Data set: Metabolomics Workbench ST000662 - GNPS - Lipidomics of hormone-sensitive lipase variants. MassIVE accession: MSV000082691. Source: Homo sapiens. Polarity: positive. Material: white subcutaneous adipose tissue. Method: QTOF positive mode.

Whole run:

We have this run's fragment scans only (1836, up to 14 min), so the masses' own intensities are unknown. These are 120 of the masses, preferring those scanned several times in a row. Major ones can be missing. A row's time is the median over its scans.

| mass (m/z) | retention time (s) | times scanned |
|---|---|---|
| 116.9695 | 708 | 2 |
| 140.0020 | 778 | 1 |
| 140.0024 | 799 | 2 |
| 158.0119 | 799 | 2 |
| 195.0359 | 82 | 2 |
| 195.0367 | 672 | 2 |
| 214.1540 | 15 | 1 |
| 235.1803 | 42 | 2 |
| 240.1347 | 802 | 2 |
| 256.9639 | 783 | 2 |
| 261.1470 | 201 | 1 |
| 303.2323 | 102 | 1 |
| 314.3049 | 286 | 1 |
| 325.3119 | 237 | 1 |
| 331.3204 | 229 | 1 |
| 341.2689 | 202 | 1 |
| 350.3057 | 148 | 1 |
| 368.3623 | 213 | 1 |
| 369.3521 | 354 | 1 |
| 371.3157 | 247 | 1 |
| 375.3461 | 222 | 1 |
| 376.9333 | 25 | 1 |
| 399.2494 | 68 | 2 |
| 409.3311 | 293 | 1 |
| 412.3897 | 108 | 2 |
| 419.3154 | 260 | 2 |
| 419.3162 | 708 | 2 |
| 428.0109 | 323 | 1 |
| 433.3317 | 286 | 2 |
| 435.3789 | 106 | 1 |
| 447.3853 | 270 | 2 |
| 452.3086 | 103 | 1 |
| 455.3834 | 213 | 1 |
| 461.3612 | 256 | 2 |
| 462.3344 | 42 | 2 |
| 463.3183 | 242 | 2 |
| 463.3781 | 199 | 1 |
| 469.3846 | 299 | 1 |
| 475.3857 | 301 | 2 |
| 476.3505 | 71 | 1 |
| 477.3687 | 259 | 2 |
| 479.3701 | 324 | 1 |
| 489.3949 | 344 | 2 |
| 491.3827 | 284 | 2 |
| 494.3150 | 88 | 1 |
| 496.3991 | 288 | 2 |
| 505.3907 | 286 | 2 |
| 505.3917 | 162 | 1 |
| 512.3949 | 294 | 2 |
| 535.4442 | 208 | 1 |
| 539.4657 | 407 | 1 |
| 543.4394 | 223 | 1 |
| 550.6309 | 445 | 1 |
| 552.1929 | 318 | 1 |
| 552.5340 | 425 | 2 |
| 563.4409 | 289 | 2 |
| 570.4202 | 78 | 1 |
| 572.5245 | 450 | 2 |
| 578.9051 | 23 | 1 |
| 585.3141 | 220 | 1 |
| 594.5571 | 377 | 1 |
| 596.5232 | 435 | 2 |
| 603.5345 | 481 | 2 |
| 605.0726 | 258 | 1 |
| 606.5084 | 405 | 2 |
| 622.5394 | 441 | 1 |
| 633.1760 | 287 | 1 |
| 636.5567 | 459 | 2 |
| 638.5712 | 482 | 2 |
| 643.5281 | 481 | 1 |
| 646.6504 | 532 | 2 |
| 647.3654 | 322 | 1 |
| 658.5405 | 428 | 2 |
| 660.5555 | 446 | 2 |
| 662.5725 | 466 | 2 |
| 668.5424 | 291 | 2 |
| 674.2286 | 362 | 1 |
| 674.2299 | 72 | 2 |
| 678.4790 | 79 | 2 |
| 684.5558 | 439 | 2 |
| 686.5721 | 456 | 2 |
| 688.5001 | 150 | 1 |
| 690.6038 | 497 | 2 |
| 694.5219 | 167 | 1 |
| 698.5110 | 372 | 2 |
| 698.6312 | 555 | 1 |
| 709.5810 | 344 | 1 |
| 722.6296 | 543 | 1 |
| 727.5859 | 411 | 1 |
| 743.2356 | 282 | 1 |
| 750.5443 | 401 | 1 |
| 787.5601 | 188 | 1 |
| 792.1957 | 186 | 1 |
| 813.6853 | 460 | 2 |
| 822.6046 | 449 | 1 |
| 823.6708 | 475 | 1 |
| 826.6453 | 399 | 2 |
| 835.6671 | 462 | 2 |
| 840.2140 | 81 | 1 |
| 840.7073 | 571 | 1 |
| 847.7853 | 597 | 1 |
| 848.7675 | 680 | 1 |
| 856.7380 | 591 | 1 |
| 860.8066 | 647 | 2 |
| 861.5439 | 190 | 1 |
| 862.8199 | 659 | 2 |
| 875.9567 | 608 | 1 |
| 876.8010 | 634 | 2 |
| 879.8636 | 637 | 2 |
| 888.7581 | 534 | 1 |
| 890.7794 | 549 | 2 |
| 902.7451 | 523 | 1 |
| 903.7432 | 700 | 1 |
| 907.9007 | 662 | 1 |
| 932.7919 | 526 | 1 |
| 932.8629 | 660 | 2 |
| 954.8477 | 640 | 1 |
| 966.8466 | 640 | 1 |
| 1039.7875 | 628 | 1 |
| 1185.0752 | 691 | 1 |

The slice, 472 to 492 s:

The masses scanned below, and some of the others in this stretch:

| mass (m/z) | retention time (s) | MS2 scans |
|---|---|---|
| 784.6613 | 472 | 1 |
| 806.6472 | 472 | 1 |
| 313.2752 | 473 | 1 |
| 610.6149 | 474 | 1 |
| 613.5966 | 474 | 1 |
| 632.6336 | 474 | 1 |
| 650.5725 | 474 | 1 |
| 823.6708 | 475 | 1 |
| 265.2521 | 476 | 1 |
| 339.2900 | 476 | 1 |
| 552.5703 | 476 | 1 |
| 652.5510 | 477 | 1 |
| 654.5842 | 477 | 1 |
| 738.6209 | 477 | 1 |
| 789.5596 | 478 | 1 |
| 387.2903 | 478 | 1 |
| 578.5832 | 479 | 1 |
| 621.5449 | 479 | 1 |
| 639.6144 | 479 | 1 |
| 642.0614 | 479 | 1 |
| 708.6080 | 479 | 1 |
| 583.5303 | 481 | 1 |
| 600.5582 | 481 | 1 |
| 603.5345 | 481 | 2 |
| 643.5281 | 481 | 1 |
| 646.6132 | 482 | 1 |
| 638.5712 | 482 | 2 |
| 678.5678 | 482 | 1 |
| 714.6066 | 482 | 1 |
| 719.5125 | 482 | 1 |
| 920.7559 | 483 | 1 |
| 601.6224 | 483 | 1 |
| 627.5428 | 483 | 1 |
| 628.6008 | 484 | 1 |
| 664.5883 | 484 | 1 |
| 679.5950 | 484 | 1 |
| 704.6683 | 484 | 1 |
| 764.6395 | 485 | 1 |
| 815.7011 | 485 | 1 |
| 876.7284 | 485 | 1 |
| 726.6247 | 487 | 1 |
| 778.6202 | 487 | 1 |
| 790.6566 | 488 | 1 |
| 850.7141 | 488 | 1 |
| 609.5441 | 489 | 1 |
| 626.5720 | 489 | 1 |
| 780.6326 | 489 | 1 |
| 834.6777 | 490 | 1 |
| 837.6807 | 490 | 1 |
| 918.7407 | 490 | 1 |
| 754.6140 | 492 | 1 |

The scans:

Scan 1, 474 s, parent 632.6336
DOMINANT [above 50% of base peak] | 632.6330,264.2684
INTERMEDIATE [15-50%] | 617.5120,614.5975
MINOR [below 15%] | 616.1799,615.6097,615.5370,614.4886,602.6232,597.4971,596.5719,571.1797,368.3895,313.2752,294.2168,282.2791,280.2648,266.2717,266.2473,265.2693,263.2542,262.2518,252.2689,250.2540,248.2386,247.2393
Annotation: Tentative composition C42H82NO2+.

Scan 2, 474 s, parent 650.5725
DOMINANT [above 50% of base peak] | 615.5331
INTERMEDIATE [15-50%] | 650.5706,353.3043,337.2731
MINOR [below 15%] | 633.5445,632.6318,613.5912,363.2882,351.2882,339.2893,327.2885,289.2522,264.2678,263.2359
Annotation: C40H76NO5+; most likely C40H72O5 as [M+NH4]+. No structure assigned. Class: Glycerolipids.
Fragment ions:
  327.2885 C20H39O3+
  337.2731 C21H37O3+
  339.2893 C21H39O3+
  353.3043 C22H41O3+
  363.2882 C23H39O3+
  615.5331 C40H71O4+ loss of H2O + NH3
  633.5445 C40H73O5+ loss of NH3
  650.5706 C40H76NO5+ precursor

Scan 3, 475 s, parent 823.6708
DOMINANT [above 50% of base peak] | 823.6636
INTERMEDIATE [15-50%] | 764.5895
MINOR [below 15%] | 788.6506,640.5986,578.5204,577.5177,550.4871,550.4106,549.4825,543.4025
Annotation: The ion is C46H93N2NaO6P+.

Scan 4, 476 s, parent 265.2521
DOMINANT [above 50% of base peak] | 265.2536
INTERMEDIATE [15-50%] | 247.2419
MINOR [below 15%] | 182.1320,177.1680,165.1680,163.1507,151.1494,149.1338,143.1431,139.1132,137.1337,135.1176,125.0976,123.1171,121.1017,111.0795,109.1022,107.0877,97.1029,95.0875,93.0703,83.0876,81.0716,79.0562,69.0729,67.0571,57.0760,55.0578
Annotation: Mass differences fit H2O to 247.2419. Tentative formulas, best first: C18H33O+, score 0.90. Under C18H33O+: peaks explained: 247.2419 C18H31+, 151.1494 C11H19+, 149.1338 C11H17+, 143.1431 C9H19O+, 137.1337 C10H17+, 135.1176 C10H15+, 123.1171 C9H15+, 121.1017 C9H13+, 109.1022 C8H13+, 93.0703 C7H9+. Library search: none.

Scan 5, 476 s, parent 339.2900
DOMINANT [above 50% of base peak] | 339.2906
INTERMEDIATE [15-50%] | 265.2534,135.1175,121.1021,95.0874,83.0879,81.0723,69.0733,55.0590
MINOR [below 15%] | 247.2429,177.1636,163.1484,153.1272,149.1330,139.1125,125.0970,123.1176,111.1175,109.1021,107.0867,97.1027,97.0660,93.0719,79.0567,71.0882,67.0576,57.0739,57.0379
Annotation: The ion is C21H39O3+. Possibly formed in the source.

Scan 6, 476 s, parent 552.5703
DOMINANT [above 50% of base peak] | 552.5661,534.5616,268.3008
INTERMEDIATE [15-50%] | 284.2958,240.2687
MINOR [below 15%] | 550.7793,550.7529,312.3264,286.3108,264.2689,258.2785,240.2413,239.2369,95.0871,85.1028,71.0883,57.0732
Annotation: C36H74NO2+; most likely C36H73NO2 as [M+H]+. No structure assigned.
Fragment ions:
  239.2369 C16H31O+
  240.2687 C16H34N+
  258.2785 C16H36NO+
  264.2689 C18H34N+
  268.3008 C18H38N+
  284.2958 C18H38NO+
  286.3108 C18H40NO+
  312.3264 C20H42NO+
  534.5616 C36H72NO+ loss of H2O
  552.5661 C36H74NO2+ precursor

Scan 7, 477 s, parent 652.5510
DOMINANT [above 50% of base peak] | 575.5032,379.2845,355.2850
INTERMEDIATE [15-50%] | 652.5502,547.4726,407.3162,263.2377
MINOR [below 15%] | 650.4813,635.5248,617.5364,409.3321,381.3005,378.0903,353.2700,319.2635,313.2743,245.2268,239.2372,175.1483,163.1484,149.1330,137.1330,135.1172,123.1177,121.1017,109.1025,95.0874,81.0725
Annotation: Tentative composition C39H74NO6+.
Fragment ions:
  239.2372 C16H31O+
  245.2268 C18H29+
  263.2377 C18H31O+
  353.2700 C21H37O4+
  355.2850 C21H39O4+
  379.2845 C23H39O4+
  381.3005 C23H41O4+
  407.3162 C25H43O4+
  547.4726 C35H63O4+ loss of C4H11NO2
  575.5032 C37H67O4+ loss of C2H7NO2
  635.5248 C39H71O6+ loss of NH3
  652.5502 C39H74NO6+ precursor

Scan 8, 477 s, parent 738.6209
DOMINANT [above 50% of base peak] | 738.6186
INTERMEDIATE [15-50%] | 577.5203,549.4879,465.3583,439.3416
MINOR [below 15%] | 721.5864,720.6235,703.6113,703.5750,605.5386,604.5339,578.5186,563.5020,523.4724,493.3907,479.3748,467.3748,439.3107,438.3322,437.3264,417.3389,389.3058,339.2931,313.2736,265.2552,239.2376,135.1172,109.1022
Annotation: Tentative formulas, best first: C44H84NO7+, score 0.21. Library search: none. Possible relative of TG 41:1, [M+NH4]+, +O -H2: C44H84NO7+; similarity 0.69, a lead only.

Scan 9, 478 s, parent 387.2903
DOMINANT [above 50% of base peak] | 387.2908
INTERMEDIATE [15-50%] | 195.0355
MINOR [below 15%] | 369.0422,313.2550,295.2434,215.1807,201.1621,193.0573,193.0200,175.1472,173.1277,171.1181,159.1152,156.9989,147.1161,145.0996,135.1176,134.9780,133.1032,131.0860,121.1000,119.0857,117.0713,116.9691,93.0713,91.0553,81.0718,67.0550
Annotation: Fragments with one fitting formula: 131.0860 C10H11+, 119.0857 C9H11+, 91.0553 C7H7+. No confident formula. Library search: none.

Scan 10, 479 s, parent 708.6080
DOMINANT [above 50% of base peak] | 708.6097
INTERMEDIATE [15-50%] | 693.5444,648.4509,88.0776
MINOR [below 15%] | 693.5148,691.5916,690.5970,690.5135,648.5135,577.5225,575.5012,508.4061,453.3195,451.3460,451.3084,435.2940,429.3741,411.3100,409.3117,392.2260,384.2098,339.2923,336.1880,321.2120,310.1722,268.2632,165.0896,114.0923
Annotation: Mass differences fit H2O to 690.5970. Fragments with one fitting formula: 114.0923 C6H12NO+. No confident formula. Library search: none.

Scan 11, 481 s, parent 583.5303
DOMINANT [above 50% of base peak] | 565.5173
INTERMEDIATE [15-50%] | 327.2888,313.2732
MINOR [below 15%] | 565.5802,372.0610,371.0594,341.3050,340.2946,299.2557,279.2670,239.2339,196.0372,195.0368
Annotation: Tentative composition C36H71O5+.
Fragment ions:
  313.2732 C19H37O3+
  327.2888 C20H39O3+
  341.3050 C21H41O3+
  565.5173 C36H69O4+ loss of H2O

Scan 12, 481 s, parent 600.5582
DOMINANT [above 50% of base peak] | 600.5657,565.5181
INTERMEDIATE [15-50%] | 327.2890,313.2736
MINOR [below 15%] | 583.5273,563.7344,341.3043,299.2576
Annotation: Lipid: DG 16:0_17:0 (C36H70O5, [M+NH4]+).
Fragment ions:
  299.2576 C18H35O3+
  313.2736 C19H37O3+
  327.2890 C20H39O3+
  341.3043 C21H41O3+
  565.5181 C36H69O4+ loss of H2O + NH3

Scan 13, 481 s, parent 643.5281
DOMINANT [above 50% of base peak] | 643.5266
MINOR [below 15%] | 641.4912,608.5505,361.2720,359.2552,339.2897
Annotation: The ion is C39H72NaO5+. Another ion of the same compound would help confirm this.

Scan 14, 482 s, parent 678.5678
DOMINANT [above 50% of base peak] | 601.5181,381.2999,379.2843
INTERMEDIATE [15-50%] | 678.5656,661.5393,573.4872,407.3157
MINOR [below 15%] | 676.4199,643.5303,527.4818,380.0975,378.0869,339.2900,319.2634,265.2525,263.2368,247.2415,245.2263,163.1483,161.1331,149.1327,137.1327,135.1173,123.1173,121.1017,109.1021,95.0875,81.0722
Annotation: Tentative composition C41H76NO6+.
Fragment ions:
  245.2263 C18H29+
  263.2368 C18H31O+
  265.2525 C18H33O+
  379.2843 C23H39O4+
  381.2999 C23H41O4+
  407.3157 C25H43O4+
  573.4872 C37H65O4+ loss of C4H11NO2
  601.5181 C39H69O4+ loss of C2H7NO2
  643.5303 C41H71O5+ loss of H2O + NH3
  661.5393 C41H73O6+ loss of NH3
  678.5656 C41H76NO6+ precursor

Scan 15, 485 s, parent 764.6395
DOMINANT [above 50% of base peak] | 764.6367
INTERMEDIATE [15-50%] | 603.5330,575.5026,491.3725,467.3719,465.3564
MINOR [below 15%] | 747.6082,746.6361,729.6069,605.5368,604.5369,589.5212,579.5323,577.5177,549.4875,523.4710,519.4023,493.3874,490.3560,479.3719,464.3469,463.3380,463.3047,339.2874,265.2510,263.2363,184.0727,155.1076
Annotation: Tentative composition C46H86NO7+.
Fragment ions:
  465.3564 C28H49O5+
  467.3719 C28H51O5+
  491.3725 C30H51O5+
  493.3874 C30H53O5+
  549.4875 C35H65O4+
  575.5026 C37H67O4+ loss of C9H19NO3
  577.5177 C37H69O4+ loss of C9H17NO3
  603.5330 C39H71O4+ loss of C7H15NO3
  729.6069 C46H81O6+ loss of H2O + NH3
  764.6367 C46H86NO7+ precursor

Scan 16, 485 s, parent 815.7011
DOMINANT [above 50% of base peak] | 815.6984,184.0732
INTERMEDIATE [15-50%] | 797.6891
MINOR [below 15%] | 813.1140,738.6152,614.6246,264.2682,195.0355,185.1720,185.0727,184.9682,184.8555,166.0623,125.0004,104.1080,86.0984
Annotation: Fragments are those of a sphingomyelin. Mass fits SM 42:1;O2, C47H95N2O6P, as [M+H]+.
Fragment ions:
  125.0004 C2H6O4P+
  184.0732 C5H15NO4P+
  797.6891 C47H94N2O5P+ loss of H2O
  815.6984 C47H96N2O6P+ precursor

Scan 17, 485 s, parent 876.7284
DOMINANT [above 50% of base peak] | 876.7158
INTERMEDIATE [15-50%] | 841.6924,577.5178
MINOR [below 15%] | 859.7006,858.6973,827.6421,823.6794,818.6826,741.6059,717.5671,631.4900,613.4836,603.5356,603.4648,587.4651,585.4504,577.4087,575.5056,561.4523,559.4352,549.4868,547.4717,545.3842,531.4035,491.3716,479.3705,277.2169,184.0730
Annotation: Mass differences fit NH3 to 859.7006, H2O + NH3 to 841.6924. No confident formula. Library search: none.

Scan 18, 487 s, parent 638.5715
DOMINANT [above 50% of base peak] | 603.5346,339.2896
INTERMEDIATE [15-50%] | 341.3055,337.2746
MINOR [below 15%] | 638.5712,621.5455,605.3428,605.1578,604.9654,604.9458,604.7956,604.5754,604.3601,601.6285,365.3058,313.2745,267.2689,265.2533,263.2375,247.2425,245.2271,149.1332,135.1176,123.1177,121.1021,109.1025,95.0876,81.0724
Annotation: [M+NH4]+ of DG 36:2, C39H72O5 (rule-based lipid annotation).
Fragment ions:
  265.2533 C18H33O+
  337.2746 C21H37O3+
  339.2896 C21H39O3+
  341.3055 C21H41O3+
  603.5346 C39H71O4+ loss of H2O + NH3
  621.5455 C39H73O5+ loss of NH3
  638.5712 C39H76NO5+ precursor

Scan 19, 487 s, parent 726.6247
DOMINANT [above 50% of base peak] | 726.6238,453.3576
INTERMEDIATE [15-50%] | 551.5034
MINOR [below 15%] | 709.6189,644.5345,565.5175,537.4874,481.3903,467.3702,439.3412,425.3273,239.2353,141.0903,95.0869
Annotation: Tentative composition C43H84NO7+.
Fragment ions:
  453.3576 C27H49O5+
  551.5034 C35H67O4+ loss of C8H17NO3
  726.6238 C43H84NO7+ precursor

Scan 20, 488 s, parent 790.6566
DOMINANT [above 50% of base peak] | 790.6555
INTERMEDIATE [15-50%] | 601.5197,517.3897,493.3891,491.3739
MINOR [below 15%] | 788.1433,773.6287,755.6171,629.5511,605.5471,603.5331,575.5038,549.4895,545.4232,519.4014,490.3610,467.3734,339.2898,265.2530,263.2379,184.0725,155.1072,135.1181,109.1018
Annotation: Tentative composition C48H88NO7+.
Fragment ions:
  491.3739 C30H51O5+
  493.3891 C30H53O5+
  517.3897 C32H53O5+
  575.5038 C37H67O4+
  601.5197 C39H69O4+ loss of C9H19NO3
  755.6171 C48H83O6+ loss of H2O + NH3
  773.6287 C48H85O7+ loss of NH3
  790.6555 C48H88NO7+ precursor

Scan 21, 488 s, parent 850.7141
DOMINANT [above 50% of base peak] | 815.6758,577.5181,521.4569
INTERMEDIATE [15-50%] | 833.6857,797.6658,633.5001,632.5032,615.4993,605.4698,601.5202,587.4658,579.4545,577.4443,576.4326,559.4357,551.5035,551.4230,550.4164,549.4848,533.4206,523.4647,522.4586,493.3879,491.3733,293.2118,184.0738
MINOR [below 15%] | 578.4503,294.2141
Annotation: Tentative composition C51H96NO8+. This scan alone may not settle the call.
Fragment ions:
  293.2118 C18H29O3+
  491.3733 C30H51O5+
  493.3879 C30H53O5+
  521.4569 C33H61O4+
  533.4206 C33H57O5+
  551.5035 C35H67O4+
  577.4443 C35H61O6+
  577.5181 C37H69O4+
  601.5202 C39H69O4+
  605.4698 C36H63NO6+•
  632.5032 C39H68O6+•
  633.5001 C38H67NO6+•
  797.6658 C51H89O6+ loss of 2 H2O + NH3
  815.6758 C51H91O7+ loss of H2O + NH3
  833.6857 C51H93O8+ loss of NH3

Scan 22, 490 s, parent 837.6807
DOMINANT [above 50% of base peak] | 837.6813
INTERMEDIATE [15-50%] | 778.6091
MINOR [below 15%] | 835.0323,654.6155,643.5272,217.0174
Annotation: Elutes with scan 16, and together they fit one molecule, C47H95N2O6P, as [M+H]+ there and [M+Na]+ here. The ion is then C47H95N2NaO6P+.
Fragment ions:
  654.6155 C42H81NNaO2+ loss of C5H14NO4P
  778.6091 C44H86NNaO6P+ loss of C3H9N
  837.6813 C47H95N2NaO6P+ precursor

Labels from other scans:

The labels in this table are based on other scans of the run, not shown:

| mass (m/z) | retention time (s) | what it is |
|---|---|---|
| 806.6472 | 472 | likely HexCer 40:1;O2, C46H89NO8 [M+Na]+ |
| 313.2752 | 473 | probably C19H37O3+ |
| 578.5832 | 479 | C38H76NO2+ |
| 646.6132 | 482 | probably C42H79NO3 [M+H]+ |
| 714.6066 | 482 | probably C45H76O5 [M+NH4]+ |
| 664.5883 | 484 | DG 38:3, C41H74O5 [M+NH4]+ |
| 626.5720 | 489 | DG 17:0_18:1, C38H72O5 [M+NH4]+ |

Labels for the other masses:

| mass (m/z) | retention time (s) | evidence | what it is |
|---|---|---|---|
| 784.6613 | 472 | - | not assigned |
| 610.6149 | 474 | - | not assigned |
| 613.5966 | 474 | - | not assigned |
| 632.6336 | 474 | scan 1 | tentatively C42H82NO2+ |
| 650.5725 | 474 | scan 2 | probably C40H72O5 [M+NH4]+ |
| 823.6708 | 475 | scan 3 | probably C46H93N2NaO6P+ |
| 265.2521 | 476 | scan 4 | not assigned |
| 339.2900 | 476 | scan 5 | probably C21H39O3+ |
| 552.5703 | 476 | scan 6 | probably C36H73NO2 [M+H]+ |
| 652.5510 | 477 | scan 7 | tentatively C39H74NO6+ |
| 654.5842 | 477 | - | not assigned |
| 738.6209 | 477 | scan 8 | not assigned |
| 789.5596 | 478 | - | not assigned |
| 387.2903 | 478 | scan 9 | not assigned |
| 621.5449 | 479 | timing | probably [M+H]+ of the molecule that gives 638.5712 (DG 36:2) |
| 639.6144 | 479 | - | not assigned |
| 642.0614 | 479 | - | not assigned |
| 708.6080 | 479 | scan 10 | not assigned |
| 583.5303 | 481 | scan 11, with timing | probably [M+H]+ of the molecule that gives 600.5582 (DG 16:0_17:0) |
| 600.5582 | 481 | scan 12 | DG 16:0_17:0, C36H70O5 [M+NH4]+ |
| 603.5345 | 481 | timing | probably [M+H-H2O]+ of the molecule that gives 638.5712 (DG 36:2) |
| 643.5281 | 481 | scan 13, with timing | probably [M+Na]+ of the molecule that gives 638.5712 (DG 36:2) |
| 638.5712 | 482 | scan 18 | DG 36:2, C39H72O5 [M+NH4]+ |
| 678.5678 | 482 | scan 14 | tentatively C41H76NO6+ |
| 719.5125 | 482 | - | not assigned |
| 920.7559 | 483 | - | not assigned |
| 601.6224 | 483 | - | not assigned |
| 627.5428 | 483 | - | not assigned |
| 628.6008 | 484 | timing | probably [M+H-H2O]+ of the molecule that gives 646.6132 (C42H79NO3) |
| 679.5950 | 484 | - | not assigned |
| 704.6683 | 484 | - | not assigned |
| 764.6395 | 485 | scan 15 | tentatively C46H86NO7+ |
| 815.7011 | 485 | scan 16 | SM 42:1;O2, C47H95N2O6P [M+H]+ |
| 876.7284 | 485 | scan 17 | not assigned |
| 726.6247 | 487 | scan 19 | tentatively C43H84NO7+ |
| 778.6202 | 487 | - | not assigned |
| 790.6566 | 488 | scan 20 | tentatively C48H88NO7+ |
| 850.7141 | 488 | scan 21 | tentatively C51H96NO8+ |
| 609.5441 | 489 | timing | probably [M+H]+ of the molecule that gives 626.5720 (DG 17:0_18:1) |
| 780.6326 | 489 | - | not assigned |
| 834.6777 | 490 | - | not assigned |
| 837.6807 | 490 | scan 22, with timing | probably [M+Na]+ of the molecule that gives 815.7011 (SM 42:1;O2) |
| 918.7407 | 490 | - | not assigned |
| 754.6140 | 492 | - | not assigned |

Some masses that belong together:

- At 481 s, 2 masses probably come from one molecule, DG 16:0_17:0 (C36H70O5): 600.5582 [M+NH4]+ and 583.5303 [M+H]+.
- At 482 s, 2 masses probably come from one molecule, C42H79NO3: 646.6132 [M+H]+ and 628.6008 [M+H-H2O]+.
- At 482 s, 4 masses probably come from one molecule, DG 36:2 (C39H72O5): 638.5712 [M+NH4]+, 621.5449 [M+H]+, 643.5281 [M+Na]+ and 603.5345 [M+H-H2O]+.
- At 485 s, 2 masses probably come from one molecule, SM 42:1;O2 (C47H95N2O6P): 815.7011 [M+H]+ and 837.6807 [M+Na]+.
- At 489 s, 2 masses probably come from one molecule, DG 17:0_18:1 (C38H72O5): 626.5720 [M+NH4]+ and 609.5441 [M+H]+.